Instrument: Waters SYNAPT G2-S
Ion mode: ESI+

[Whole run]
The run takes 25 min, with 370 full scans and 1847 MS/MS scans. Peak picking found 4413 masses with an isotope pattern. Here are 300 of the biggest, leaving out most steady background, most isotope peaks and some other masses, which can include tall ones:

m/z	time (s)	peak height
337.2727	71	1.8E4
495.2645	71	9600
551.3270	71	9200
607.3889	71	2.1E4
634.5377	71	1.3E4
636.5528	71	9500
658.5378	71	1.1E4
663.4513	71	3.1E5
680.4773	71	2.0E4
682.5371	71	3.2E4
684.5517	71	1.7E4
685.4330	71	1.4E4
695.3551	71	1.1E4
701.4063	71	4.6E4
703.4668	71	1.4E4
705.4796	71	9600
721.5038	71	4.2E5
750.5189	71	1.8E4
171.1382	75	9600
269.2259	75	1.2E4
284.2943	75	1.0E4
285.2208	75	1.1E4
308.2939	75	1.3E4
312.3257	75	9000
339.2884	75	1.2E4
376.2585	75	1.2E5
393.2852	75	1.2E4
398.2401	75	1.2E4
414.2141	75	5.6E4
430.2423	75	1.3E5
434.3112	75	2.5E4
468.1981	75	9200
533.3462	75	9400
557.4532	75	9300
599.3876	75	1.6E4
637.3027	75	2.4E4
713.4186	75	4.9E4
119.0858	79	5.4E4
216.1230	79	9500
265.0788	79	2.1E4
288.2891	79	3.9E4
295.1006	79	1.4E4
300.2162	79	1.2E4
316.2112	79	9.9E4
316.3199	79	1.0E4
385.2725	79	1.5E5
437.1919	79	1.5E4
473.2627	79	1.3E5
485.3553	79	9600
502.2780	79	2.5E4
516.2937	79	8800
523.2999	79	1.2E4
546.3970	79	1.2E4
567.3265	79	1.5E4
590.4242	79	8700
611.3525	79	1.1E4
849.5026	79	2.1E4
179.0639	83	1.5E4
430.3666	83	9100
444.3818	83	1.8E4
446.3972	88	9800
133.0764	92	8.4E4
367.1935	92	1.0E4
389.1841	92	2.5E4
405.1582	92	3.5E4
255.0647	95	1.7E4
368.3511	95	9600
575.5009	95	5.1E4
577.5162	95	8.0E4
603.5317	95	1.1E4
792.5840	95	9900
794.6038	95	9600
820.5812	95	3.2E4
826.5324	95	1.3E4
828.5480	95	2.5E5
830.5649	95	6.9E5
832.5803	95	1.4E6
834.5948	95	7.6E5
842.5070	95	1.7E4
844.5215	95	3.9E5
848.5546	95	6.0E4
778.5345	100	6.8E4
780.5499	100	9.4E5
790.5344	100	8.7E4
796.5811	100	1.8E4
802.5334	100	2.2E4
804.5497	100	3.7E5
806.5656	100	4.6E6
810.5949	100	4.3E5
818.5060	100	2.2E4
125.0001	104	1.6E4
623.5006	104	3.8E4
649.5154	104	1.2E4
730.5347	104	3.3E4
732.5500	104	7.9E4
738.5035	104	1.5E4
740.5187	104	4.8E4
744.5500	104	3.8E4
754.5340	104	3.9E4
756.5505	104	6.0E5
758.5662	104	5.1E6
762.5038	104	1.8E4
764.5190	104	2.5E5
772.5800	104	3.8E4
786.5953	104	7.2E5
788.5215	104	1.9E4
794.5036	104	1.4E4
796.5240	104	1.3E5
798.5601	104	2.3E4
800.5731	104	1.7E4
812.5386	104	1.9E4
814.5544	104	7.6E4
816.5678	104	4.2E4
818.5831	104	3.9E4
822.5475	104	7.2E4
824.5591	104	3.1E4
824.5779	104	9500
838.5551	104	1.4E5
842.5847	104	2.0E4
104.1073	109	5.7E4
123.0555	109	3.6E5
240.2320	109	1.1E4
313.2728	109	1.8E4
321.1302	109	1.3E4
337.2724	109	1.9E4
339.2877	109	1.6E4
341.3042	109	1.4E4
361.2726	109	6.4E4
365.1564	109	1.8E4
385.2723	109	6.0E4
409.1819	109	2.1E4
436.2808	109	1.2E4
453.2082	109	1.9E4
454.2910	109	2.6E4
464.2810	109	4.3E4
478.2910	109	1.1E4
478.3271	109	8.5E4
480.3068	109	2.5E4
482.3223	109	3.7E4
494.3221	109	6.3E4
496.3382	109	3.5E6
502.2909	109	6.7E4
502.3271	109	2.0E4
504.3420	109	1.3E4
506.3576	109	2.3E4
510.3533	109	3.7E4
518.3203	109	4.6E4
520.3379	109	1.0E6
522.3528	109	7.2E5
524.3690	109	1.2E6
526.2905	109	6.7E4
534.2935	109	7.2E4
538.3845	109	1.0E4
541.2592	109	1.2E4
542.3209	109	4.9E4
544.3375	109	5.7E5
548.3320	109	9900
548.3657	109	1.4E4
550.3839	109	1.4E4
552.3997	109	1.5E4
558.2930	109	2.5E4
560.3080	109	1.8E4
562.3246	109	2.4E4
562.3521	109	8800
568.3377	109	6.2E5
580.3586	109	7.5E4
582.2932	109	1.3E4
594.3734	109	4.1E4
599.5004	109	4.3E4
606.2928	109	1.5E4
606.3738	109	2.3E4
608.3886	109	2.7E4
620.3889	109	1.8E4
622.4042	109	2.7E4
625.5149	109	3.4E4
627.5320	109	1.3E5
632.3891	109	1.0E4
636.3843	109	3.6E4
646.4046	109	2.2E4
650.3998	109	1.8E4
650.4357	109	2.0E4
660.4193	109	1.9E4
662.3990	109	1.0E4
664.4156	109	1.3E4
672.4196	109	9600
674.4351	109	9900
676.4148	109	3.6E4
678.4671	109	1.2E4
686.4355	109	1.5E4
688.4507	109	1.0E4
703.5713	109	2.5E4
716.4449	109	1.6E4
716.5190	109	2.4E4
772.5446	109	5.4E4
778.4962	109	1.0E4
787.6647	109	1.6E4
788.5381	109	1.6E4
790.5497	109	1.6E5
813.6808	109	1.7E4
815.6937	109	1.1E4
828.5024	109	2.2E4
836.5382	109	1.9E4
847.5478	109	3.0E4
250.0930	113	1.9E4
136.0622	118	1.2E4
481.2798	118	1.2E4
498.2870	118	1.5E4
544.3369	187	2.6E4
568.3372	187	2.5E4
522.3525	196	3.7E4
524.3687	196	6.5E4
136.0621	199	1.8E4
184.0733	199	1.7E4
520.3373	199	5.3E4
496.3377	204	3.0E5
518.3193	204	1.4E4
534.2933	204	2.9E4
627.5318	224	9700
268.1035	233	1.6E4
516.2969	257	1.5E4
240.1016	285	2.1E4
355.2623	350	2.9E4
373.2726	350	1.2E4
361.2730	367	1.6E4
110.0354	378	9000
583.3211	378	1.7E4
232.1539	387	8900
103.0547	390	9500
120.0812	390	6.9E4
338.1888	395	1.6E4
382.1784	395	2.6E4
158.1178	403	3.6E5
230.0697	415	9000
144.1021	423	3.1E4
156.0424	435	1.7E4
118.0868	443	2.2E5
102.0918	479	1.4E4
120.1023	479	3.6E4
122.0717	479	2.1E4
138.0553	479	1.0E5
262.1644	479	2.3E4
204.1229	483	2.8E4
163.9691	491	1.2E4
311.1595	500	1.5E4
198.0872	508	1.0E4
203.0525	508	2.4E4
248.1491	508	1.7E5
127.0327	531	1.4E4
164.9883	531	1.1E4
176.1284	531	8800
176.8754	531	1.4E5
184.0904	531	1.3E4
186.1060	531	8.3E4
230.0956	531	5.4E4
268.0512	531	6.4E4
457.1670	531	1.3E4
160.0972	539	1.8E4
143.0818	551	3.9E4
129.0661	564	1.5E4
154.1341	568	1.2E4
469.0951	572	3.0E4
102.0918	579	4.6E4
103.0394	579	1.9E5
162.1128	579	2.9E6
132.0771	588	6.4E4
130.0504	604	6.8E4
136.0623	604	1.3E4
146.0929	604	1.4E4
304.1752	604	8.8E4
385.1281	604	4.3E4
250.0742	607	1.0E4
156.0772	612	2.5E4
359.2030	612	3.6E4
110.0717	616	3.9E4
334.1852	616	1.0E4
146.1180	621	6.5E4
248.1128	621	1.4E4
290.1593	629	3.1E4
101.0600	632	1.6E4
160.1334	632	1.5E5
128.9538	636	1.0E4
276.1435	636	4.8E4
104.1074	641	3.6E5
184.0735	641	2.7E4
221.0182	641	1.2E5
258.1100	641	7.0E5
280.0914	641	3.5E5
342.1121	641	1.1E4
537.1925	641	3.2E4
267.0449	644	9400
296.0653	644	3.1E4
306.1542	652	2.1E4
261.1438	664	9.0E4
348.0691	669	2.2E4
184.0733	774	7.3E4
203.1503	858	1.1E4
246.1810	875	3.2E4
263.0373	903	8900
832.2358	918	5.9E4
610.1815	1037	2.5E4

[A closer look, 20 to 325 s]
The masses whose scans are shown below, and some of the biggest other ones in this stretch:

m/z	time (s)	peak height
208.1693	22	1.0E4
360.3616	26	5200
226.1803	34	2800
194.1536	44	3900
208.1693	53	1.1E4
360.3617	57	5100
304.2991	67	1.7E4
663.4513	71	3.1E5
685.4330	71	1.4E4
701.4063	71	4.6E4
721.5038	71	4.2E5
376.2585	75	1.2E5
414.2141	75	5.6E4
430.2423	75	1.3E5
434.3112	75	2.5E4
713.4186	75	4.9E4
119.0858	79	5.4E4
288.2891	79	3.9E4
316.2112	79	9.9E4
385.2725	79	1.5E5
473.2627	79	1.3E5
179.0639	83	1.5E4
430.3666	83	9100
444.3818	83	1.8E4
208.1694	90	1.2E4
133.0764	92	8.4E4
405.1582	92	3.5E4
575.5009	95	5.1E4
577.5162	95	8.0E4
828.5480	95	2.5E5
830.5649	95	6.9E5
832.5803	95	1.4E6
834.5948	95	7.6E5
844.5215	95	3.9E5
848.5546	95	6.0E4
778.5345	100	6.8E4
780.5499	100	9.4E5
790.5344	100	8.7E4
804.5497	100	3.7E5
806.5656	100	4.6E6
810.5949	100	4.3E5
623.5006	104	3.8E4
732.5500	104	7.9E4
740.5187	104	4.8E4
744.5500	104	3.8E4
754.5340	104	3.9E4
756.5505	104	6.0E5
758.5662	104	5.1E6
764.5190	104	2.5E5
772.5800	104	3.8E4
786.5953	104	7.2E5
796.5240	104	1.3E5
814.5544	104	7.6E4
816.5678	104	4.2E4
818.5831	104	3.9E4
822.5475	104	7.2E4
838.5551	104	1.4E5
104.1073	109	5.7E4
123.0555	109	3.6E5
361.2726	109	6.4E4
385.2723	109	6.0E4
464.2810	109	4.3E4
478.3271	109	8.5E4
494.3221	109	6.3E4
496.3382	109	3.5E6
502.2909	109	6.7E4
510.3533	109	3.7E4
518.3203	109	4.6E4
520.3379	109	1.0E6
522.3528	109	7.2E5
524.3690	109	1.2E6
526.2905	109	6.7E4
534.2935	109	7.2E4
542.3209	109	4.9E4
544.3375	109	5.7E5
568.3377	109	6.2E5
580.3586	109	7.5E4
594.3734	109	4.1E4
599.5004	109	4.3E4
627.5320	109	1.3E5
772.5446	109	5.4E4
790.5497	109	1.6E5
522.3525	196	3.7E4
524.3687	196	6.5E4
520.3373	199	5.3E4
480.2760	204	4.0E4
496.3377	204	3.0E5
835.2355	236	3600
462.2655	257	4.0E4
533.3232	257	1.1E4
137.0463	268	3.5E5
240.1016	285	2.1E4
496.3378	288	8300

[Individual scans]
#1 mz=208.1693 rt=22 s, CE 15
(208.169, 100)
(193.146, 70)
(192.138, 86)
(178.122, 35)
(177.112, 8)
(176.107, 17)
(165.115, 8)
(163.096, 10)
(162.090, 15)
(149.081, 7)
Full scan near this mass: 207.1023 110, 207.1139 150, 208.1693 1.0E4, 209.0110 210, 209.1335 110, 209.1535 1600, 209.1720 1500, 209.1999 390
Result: Tentative composition C13H22NO+. This ion alone may not settle the call. Estimated probability 0.78.
Peak formulas, by exact mass: 178.122: C11H16NO+ (loss of C2H6); 192.138: C12H18NO+ (loss of CH4); 193.146: C12H19NO+•; 208.169: C13H22NO+ precursor

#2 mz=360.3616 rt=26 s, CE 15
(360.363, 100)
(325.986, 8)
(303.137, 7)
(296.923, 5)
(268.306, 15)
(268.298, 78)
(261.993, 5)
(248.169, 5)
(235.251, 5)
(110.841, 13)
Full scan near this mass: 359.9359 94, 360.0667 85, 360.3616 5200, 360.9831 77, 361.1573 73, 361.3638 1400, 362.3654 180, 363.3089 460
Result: The ion is C25H46N+.

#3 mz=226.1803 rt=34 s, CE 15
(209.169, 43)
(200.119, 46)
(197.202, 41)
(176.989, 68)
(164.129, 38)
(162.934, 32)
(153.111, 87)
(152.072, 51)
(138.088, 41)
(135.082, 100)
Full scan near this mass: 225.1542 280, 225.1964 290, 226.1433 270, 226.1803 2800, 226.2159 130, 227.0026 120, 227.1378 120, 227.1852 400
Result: Tentative composition C13H24NO2+. This scan alone may not settle the call. Some main peaks are unassigned, so the spectrum may be mixed.

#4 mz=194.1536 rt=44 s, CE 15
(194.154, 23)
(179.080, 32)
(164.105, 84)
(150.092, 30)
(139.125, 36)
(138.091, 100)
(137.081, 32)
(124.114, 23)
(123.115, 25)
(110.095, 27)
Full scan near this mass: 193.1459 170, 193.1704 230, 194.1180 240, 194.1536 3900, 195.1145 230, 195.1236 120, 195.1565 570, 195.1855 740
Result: Tentative composition C12H20NO+. Some main peaks are unassigned, so the spectrum may be mixed.

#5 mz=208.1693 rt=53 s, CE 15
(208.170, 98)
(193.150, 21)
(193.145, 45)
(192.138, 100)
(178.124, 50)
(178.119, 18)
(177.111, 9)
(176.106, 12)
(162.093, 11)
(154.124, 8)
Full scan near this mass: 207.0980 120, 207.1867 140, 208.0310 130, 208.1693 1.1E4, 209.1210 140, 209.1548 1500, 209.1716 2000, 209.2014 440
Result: Tentative composition C13H22NO+. Estimated probability 0.57.
Chance of each structure for C13H21NO [M+H]+: 14% CC(C)(C)c1ccc(O)c(C(C)(C)C)n1 (in silico); 86% something else
Peak formulas, by exact mass: 154.124: C9H16NO+ (loss of C4H6); 192.138: C12H18NO+ (loss of CH4); 193.145: C12H19NO+•; 208.170: C13H22NO+ precursor

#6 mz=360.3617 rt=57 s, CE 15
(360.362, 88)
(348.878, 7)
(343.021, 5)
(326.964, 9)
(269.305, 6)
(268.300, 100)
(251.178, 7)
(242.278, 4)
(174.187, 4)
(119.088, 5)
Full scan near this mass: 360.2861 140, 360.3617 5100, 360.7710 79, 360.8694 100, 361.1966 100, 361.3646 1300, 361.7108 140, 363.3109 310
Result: [M]+ of C25H46N; a weak lead is Cetalkonium, CCCCCCCCCCCCCCCC[N+](C)(C)Cc1ccccc1 or something close to it. Estimated probability 0.56. Class: Benzene and substituted derivatives.
Peak formulas, by exact mass: 268.300: C18H38N+ (loss of C7H8); 360.362: C25H46N+ precursor

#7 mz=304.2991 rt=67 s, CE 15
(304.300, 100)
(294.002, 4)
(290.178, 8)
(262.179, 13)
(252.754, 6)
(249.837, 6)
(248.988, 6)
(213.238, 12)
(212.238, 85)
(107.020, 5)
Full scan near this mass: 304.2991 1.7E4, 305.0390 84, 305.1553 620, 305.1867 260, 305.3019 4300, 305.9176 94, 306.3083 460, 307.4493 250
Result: [M]+ of C21H38N; a weak lead is Benzododecinium, CCCCCCCCCCCC[N+](C)(C)Cc1ccccc1 or something close to it. Estimated probability 0.57. Class: Benzene and substituted derivatives.
Peak formulas, by exact mass: 212.238: C14H30N+ (loss of C7H8); 304.300: C21H38N+ precursor

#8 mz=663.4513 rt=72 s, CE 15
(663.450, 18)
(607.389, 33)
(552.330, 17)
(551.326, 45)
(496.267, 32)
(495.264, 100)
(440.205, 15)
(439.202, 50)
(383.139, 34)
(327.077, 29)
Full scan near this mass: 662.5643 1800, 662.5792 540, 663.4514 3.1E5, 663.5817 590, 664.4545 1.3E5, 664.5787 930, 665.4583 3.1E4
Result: Level 2: Tris(2,4-di-tert-butylphenyl)phosphate | C42H63O4P | [M+H]+ | CC(C)(C)c1ccc(OP(=O)(Oc2ccc(C(C)(C)C)cc2C(C)(C)C)Oc2ccc(C(C)(C)C)cc2C(C)(C)C)c(C(C)(C)C)c1.
Peak formulas, by exact mass: 327.077: C18H16O4P+; 383.139: C22H24O4P+; 439.202: C26H32O4P+; 495.264: C30H40O4P+; 551.326: C34H48O4P+; 607.389: C38H56O4P+ (loss of C4H8); 663.450: C42H64O4P+ precursor

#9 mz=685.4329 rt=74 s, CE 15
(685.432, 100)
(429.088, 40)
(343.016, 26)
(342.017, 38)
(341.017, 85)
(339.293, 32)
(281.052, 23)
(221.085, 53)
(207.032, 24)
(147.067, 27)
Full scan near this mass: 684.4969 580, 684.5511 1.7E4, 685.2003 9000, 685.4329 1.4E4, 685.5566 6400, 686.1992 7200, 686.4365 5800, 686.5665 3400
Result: Comes out with scan 8, and together they fit one molecule, C42H63O4P, as [M+H]+ there and [M+Na]+ here. That would make the ion C42H63NaO4P+.

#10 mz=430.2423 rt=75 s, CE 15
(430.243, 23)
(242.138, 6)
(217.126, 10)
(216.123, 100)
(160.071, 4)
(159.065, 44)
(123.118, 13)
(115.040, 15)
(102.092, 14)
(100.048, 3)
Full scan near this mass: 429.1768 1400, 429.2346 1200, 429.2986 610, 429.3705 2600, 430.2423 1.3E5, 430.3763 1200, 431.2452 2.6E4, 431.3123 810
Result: [M+H]+ of C21H35NO8; best candidate, uncertain: COC(=O)CCC(=O)OCCN1C(C)(C)CC(OC(=O)CCC(=O)OC)CC1(C)C. Estimated probability 0.52. Class: Carboxylic acids and derivatives.
Chance of each structure for C21H35NO8 [M+H]+: 52% COC(=O)CCC(=O)OCCN1C(C)(C)CC(OC(=O)CCC(=O)OC)CC1(C)C; 48% something else
Peak formulas, by exact mass: 102.092: C5H12NO+; 115.040: C5H7O3+; 123.118: C9H15+; 159.065: C7H11O4+; 216.123: C10H18NO4+; 242.138: C12H20NO4+; 430.243: C21H36NO8+ precursor

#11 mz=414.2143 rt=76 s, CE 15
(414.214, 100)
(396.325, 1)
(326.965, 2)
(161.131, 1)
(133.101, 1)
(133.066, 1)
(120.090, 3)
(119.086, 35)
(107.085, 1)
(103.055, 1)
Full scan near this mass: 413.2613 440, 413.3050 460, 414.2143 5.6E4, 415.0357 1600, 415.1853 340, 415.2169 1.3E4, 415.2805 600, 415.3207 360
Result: Tentative composition C21H33KN3O3+. This ion alone may not settle the call. Estimated probability 0.72.
Peak formulas, by exact mass: 119.086: C9H11+; 414.214: C21H33KN3O3+ precursor

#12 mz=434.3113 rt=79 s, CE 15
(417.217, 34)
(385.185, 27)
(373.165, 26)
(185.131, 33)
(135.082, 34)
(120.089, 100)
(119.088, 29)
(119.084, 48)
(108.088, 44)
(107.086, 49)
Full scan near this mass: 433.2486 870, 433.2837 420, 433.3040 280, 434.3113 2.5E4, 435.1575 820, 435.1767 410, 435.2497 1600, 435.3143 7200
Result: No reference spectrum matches. No formula scored well. Low-mass fragments fit 135.082 C9H11O+, 107.086 C8H11+.

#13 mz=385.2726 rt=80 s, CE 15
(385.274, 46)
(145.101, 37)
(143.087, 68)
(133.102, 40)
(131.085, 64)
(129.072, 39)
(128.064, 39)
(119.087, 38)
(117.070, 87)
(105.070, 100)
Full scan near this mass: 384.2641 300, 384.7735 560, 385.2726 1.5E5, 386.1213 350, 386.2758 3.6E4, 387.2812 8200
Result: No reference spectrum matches. No formula scored well. Low-mass fragments fit 145.101 C11H13+, 133.102 C10H13+, 131.085 C10H11+, 119.087 C9H11+, 117.070 C9H9+, 105.070 C8H9+.

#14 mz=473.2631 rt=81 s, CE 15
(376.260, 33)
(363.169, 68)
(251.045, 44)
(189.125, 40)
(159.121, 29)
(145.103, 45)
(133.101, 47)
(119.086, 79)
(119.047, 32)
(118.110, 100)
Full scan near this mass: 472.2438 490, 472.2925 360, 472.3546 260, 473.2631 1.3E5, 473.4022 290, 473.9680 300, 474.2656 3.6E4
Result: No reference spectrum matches. No formula scored well. Low-mass fragments fit 133.101 C10H13+, 119.086 C9H11+.

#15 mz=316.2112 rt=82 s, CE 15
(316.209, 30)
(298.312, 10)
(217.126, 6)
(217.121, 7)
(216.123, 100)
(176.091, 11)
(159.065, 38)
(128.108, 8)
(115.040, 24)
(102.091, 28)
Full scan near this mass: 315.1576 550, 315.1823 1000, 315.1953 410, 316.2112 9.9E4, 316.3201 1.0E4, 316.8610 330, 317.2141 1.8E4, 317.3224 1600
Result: Likely formula C16H29NO5 ([M+H]+, ion C16H30NO5+). Estimated probability 0.75.
Chance of each structure for C16H29NO5 [M+H]+: 55% COC(=O)CCC(=O)OCCN1C(C)(C)CC(O)CC1(C)C; 45% something else
Peak formulas, by exact mass: 102.091: C5H12NO+; 115.040: C5H7O3+; 128.108: C7H14NO+; 159.065: C7H11O4+; 176.091: C7H14NO4+; 216.123: C10H18NO4+; 316.209: C16H30NO5+ precursor

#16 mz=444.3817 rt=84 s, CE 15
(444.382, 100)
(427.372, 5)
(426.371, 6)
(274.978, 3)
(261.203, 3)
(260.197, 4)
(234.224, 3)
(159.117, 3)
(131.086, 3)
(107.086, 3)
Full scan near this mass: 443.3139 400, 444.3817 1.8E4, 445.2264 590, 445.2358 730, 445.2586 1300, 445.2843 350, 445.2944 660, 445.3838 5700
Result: Tentative composition C29H50NO2+. This scan alone may not settle the call.

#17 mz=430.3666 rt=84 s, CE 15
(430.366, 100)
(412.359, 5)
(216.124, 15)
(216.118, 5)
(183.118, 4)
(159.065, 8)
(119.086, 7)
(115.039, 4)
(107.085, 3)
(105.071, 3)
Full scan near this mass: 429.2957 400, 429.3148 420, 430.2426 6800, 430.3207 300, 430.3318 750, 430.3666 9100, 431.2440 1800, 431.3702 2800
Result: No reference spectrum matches. No formula scored well. Losses from the precursor: H2O to 412.359. Low-mass fragments fit 119.086 C9H11+, 115.039 C5H7O3+. The spectrum may be mixed.

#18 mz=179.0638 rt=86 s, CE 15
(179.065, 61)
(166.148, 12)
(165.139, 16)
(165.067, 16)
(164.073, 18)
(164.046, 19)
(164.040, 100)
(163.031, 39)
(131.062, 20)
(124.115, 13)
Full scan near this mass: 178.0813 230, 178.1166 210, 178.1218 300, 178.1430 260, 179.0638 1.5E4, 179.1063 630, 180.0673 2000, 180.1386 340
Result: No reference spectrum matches. No formula scored well. Losses from the precursor: CH4S to 131.062.

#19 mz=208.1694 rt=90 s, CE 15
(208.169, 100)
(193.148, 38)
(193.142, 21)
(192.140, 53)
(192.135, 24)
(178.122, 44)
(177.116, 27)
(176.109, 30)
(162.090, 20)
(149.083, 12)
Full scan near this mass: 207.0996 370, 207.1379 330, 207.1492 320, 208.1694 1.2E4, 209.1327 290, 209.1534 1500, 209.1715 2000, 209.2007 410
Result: Tentative composition C13H22NO+. This spectrum alone may not be enough to confirm it.

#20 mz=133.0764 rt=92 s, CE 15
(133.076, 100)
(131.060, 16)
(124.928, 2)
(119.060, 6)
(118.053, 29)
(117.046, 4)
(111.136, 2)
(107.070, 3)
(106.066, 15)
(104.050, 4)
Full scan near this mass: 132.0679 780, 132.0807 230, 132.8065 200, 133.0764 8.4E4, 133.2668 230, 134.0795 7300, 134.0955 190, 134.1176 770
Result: Likely formula C8H8N2 ([M+H]+, ion C8H9N2+). Estimated probability 0.86.
Chance of each structure for C8H8N2 [M+H]+: 32% 5-Methylbenzimidazole, Cc1ccc2nc[nH]c2c1; 7% 5-Methyl-5H-cyclopenta[b]pyrazine, CC1C=Cc2nccnc21; 4% 4-but-1-ynylpyrimidine, CCC#Cc1ccncn1; 57% something else
Peak formulas, by exact mass: 104.050: C7H6N+ (loss of CH3N); 106.066: C7H8N+ (loss of HCN); 117.046: C7H5N2+ (loss of CH4); 118.053: C7H6N2+•; 119.060: C7H7N2+ (loss of CH2); 133.076: C8H9N2+ precursor

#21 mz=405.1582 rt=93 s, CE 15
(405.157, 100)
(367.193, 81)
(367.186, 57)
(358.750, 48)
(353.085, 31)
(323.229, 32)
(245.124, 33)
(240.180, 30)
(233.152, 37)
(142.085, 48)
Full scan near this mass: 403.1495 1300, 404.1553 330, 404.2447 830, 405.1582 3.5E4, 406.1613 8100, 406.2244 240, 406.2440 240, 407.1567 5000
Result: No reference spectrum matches. No formula scored well.

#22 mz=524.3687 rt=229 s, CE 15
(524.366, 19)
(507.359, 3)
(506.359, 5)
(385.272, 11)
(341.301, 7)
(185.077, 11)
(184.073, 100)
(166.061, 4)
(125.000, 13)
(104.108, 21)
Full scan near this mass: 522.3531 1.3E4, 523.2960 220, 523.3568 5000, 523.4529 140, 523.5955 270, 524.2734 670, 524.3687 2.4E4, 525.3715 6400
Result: Fragments are those of a lysophosphatidylcholine. Mass fits LPC 18:0, C26H54NO7P, as [M+H]+. Branching and the place of the chain on the backbone are not determined.
Peak formulas, by exact mass: 104.108: C5H14NO+; 125.000: C2H6O4P+; 184.073: C5H15NO4P+; 385.272: C18H42O6P+; 506.359: C26H53NO6P+ (loss of H2O); 524.366: C26H55NO7P+ precursor

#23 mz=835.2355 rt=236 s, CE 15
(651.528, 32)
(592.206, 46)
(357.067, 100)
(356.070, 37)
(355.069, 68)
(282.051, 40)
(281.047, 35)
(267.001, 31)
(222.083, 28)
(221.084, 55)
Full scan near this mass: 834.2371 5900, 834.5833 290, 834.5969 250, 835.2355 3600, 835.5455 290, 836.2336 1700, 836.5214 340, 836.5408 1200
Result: Reads as siloxane background ion. Estimated probability 0.95. The spectrum may be mixed.

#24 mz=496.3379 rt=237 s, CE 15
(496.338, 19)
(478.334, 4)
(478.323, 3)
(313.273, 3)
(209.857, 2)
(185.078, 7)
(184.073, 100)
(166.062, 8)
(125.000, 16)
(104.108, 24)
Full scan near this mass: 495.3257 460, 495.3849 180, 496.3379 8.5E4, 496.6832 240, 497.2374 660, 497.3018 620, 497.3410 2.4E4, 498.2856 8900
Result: lysophosphatidylcholine; LPC 16:0; C24H50NO7P; [M+H]+.
Peak formulas, by exact mass: 104.108: C5H14NO+; 125.000: C2H6O4P+; 166.062: C5H13NO3P+; 184.073: C5H15NO4P+; 496.338: C24H51NO7P+ precursor

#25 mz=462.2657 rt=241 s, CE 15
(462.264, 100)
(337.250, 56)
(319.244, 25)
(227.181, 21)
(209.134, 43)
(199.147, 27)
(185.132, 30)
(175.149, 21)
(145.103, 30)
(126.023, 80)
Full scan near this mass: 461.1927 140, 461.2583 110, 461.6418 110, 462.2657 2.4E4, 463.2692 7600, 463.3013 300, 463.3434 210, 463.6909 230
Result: The ion is C26H40NO4S+. Estimated probability 0.91.
Peak formulas, by exact mass: 126.023: C2H8NO3S+; 175.149: C13H19+; 185.132: C14H17+; 199.147: C15H19+; 209.134: C16H17+; 227.181: C17H23+; 462.264: C26H40NO4S+ precursor

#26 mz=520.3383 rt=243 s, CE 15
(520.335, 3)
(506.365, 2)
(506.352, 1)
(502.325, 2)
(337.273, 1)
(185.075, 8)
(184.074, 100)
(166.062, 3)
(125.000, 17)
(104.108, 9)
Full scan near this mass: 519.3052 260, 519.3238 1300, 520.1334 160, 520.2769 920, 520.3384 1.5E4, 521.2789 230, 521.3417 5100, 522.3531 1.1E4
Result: Lipid: LPC 18:2 (C26H50NO7P, [M+H]+).
Peak formulas, by exact mass: 104.108: C5H14NO+; 125.000: C2H6O4P+; 184.074: C5H15NO4P+; 520.335: C26H51NO7P+ precursor

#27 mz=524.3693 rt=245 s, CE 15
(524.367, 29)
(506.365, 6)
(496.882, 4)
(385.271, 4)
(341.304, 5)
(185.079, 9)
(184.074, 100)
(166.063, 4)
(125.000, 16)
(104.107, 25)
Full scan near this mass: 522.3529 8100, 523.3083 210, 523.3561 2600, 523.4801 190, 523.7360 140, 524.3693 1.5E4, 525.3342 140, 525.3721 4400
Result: Lipid: LPC 18:0 (C26H54NO7P, [M+H]+). The spectrum gives chain length, not branching or attachment site.
Peak formulas, by exact mass: 104.107: C5H14NO+; 125.000: C2H6O4P+; 184.074: C5H15NO4P+; 341.304: C21H41O3+; 385.271: C18H42O6P+; 506.365: C26H53NO6P+ (loss of H2O); 524.367: C26H55NO7P+ precursor

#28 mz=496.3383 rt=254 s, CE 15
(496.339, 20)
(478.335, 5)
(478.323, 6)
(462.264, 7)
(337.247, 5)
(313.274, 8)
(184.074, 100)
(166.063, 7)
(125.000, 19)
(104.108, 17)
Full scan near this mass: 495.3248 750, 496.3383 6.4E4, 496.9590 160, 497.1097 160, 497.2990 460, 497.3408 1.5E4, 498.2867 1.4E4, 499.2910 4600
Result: Lipid: LPC 16:0 (C24H50NO7P, [M+H]+).
Peak formulas, by exact mass: 104.108: C5H14NO+; 125.000: C2H6O4P+; 166.063: C5H13NO3P+; 184.074: C5H15NO4P+; 313.274: C19H37O3+; 496.339: C24H51NO7P+ precursor

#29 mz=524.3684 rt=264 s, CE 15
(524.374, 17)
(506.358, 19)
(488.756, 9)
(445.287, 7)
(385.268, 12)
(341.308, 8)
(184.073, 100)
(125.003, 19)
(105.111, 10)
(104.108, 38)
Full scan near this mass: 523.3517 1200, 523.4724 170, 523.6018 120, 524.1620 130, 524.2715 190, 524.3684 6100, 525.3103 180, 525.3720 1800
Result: Lipid: LPC 18:0 (C26H54NO7P, [M+H]+).
Peak formulas, by exact mass: 104.108: C5H14NO+; 184.073: C5H15NO4P+; 506.358: C26H53NO6P+ (loss of H2O); 524.374: C26H55NO7P+ precursor

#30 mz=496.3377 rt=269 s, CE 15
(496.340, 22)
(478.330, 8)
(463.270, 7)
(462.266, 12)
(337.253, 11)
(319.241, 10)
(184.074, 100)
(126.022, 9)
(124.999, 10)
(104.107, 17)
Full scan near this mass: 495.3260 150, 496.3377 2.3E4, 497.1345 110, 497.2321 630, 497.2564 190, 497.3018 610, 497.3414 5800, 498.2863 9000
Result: Lipid: LPC 16:0 (C24H50NO7P, [M+H]+). Branching and the place of the chain on the backbone are not determined.
Peak formulas, by exact mass: 104.107: C5H14NO+; 184.074: C5H15NO4P+; 319.241: C17H36O3P+; 337.253: C17H38O4P+; 478.330: C24H49NO6P+ (loss of H2O); 496.340: C24H51NO7P+ precursor

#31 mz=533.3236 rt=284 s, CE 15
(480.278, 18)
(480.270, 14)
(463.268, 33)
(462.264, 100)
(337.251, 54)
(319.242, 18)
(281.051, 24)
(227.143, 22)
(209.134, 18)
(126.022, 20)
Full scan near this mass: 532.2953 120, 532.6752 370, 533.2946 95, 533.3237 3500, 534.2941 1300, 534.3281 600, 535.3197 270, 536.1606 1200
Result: Taurocholic acid, CC(CCC(=O)NCCS(=O)(=O)O)C1CCC2C3C(O)CC4CC(O)CCC4(C)C3CC(O)C12C or a close isomer (C26H45NO7S, [M+NH4]+). Estimated probability 0.94. Class: Steroids and steroid derivatives.
Chance of each structure for C26H45NO7S [M+NH4]+: 44% Taurocholic acid, CC(CCC(=O)NCCS(=O)(=O)O)C1CCC2C3C(O)CC4CC(O)CCC4(C)C3CC(O)C12C; 9% CC(CCC(=O)NCCS(=O)(=O)O)C1CCC2C3(O)CCC4CC(O)CCC4(C)C3CC(O)C12C; 5% CC(CCC(=O)NCCS(=O)(=O)O)C1CCC2(O)C3C(O)CC4CC(O)CCC4(C)C3CCC12C; 5% CC1CC(O)CC2CC(O)C3C(CC(O)C4(C)C(C(C)CCC(=O)NCCS(=O)(=O)O)CCC34)C12; 4% CC(CC(=O)NCCS(=O)(=O)O)CC1CCC2C3C(O)CC4CC(O)CCC4(C)C3CC(O)C12C; 33% something else
Peak formulas, by exact mass: 126.022: C2H8NO3S+; 209.134: C16H17+; 227.143: C16H19O+; 480.278: C26H42NO5S+ (loss of 2 H2O + NH3)

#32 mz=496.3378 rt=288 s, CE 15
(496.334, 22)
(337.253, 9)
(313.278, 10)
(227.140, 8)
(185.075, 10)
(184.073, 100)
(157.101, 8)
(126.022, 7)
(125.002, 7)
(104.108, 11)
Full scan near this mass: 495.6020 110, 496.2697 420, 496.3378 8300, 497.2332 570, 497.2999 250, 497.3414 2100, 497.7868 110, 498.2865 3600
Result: LPC 16:0, C24H50NO7P, [M+H]+; lysophosphatidylcholine by its class-specific fragments.
Peak formulas, by exact mass: 104.108: C5H14NO+; 157.101: C12H13+; 184.073: C5H15NO4P+; 227.140: C9H24O4P+; 313.278: C22H35N+•; 337.253: C17H38O4P+

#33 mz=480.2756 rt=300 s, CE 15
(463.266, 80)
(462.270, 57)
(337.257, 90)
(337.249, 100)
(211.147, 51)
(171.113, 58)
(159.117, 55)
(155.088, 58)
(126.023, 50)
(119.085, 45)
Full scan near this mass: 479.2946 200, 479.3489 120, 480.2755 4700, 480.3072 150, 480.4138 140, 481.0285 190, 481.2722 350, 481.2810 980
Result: Tentative composition C26H42NO5S+. Estimated probability 0.87. Class: Steroids and steroid derivatives.
Peak formulas, by exact mass: 119.085: C9H11+; 155.088: C9H15S+; 159.117: C12H15+; 211.147: C16H19+; 337.257: C21H37OS+; 462.270: C26H40NO4S+ (loss of H2O)

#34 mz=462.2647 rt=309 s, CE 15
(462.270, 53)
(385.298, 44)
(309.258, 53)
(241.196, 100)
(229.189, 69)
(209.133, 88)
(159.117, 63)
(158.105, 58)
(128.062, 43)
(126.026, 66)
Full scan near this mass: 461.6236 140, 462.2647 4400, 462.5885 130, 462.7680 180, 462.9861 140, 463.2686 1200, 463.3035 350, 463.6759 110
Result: Tentative composition C26H40NO4S+. This scan alone may not settle the call.

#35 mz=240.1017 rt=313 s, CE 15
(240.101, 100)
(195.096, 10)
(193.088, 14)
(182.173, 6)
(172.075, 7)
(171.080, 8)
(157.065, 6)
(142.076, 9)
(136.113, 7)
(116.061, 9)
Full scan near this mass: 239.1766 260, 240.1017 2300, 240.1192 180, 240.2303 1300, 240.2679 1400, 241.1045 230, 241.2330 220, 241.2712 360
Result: Tentative composition C15H14NO2+. This scan alone may not settle the call. The spectrum may be mixed.

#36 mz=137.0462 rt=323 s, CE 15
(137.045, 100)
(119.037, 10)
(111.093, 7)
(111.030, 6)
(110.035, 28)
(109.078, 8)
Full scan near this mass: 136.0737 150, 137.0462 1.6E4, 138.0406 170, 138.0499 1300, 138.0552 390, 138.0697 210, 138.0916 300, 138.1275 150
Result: [M+H]+ of C5H4N4O; a weak lead is Allopurinol, Oc1ncnc2n[nH]cc12 or something close to it. Estimated probability 0.53.
Chance of each structure for C5H4N4O [M+H]+: 43% Allopurinol, Oc1ncnc2n[nH]cc12; 57% something else
Peak formulas, by exact mass: 110.035: C4H4N3O+ (loss of HCN); 137.045: C5H5N4O+ precursor

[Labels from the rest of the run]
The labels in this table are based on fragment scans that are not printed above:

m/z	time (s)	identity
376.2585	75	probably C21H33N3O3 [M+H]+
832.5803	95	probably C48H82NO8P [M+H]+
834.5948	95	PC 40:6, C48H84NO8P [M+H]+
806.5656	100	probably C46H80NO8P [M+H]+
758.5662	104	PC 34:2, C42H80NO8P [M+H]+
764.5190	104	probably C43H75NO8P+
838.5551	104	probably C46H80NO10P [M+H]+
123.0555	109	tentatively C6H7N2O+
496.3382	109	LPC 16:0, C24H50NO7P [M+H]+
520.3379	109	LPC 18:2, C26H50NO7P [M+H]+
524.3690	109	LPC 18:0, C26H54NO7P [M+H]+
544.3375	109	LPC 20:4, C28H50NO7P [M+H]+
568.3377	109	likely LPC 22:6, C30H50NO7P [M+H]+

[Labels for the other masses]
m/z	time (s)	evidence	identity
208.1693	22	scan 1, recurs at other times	tentatively C13H22NO+ (perhaps background, or a peak's tail)
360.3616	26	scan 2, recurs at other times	probably C25H46N+ (perhaps background, or a peak's tail)
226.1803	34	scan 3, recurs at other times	tentatively C13H24NO2+ (the spectrum may be mixed) (perhaps background, or a peak's tail)
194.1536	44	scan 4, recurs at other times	tentatively C12H20NO+ (the spectrum may be mixed) (perhaps background, or a peak's tail)
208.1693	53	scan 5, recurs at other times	tentatively C13H22NO+ (perhaps background, or a peak's tail)
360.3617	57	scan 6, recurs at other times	tentatively Cetalkonium or an isomer, C25H46N [M]+, usually a lab contaminant (perhaps background, or a peak's tail)
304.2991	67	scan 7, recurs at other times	tentatively Benzododecinium or an isomer, C21H38N [M]+, usually a lab contaminant (perhaps background, or a peak's tail)
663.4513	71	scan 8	putatively Tris(2,4-di-tert-butylphenyl)phosphate, C42H63O4P [M+H]+, usually a lab contaminant
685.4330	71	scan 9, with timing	probably [M+Na]+ of the molecule that gives 663.4513 (putatively Tris(2,4-di-tert-butylphenyl)phosphate), usually a lab contaminant
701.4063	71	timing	probably [M+K]+ of the molecule that gives 663.4513 (putatively Tris(2,4-di-tert-butylphenyl)phosphate), usually a lab contaminant
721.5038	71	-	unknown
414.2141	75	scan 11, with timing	probably [M+K]+ of the molecule that gives 376.2585 (C21H33N3O3)
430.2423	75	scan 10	tentatively COC(=O)CCC(=O)OCCN1C(C)(C)CC(OC(=O)CCC(=O)OC)CC1(C)C, C21H35NO8 [M+H]+, usually a lab contaminant
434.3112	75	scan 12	unknown
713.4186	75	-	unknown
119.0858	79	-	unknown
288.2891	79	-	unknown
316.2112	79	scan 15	probably C16H29NO5 [M+H]+
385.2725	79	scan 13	unknown
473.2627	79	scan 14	unknown
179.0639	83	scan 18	unknown
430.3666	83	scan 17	unknown
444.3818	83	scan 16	tentatively C29H50NO2+
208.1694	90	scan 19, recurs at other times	tentatively C13H22NO+ (perhaps background, or a peak's tail)
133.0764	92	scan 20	probably C8H8N2 [M+H]+
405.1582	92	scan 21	unknown
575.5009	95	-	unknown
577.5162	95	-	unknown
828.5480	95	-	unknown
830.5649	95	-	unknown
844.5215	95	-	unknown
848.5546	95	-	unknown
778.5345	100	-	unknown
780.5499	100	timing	probably [M+Na]+ of the molecule that gives 758.5662 (PC 34:2)
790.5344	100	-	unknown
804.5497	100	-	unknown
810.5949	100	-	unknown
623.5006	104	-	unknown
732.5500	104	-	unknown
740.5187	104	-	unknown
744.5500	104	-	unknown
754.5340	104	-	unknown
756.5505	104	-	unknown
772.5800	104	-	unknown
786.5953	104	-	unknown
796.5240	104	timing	probably [M+K]+ of the molecule that gives 758.5662 (PC 34:2)
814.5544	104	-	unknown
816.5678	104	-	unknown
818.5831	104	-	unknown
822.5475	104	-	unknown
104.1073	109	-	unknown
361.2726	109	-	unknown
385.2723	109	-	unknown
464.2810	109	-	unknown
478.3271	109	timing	probably [M+H-H2O]+ of the molecule that gives 496.3382 (LPC 16:0)
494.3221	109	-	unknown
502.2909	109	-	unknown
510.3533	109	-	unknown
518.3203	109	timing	probably [M+Na]+ of the molecule that gives 496.3382 (LPC 16:0)
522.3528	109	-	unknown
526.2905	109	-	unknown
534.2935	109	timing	probably [M+K]+ of the molecule that gives 496.3382 (LPC 16:0)
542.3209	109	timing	probably [M+Na]+ of the molecule that gives 520.3379 (LPC 18:2)
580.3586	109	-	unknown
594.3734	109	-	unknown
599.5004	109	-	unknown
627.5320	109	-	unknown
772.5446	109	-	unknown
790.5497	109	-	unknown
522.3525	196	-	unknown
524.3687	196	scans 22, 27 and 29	LPC 18:0, C26H54NO7P [M+H]+
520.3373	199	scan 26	LPC 18:2, C26H50NO7P [M+H]+
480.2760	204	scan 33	tentatively C26H42NO5S+
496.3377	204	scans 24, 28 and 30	LPC 16:0, C24H50NO7P [M+H]+
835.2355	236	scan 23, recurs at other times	probably a siloxane background ion (perhaps background, or a peak's tail)
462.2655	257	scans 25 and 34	C26H40NO4S+
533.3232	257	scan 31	Taurocholic acid or an isomer, C26H45NO7S [M+NH4]+
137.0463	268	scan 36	tentatively Allopurinol or an isomer, C5H4N4O [M+H]+
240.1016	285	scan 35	tentatively C15H14NO2+ (the spectrum may be mixed)
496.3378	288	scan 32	LPC 16:0, C24H50NO7P [M+H]+

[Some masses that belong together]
- At 71 s, 3 masses probably come from one molecule, putatively Tris(2,4-di-tert-butylphenyl)phosphate (C42H63O4P), usually a lab contaminant: 663.4513 [M+H]+, 685.4330 [M+Na]+ and 701.4063 [M+K]+.
- At 75 s, 2 masses probably come from one molecule, C21H33N3O3: 376.2585 [M+H]+ and 414.2141 [M+K]+.
- At 104 s, 3 masses probably come from one molecule, PC 34:2 (C42H80NO8P): 758.5662 [M+H]+, 780.5499 [M+Na]+ and 796.5240 [M+K]+.
- At 109 s, 4 masses probably come from one molecule, LPC 16:0 (C24H50NO7P): 496.3382 [M+H]+, 518.3203 [M+Na]+, 534.2935 [M+K]+ and 478.3271 [M+H-H2O]+.
- At 109 s, 2 masses probably come from one molecule, LPC 18:2 (C26H50NO7P): 520.3379 [M+H]+ and 542.3209 [M+Na]+.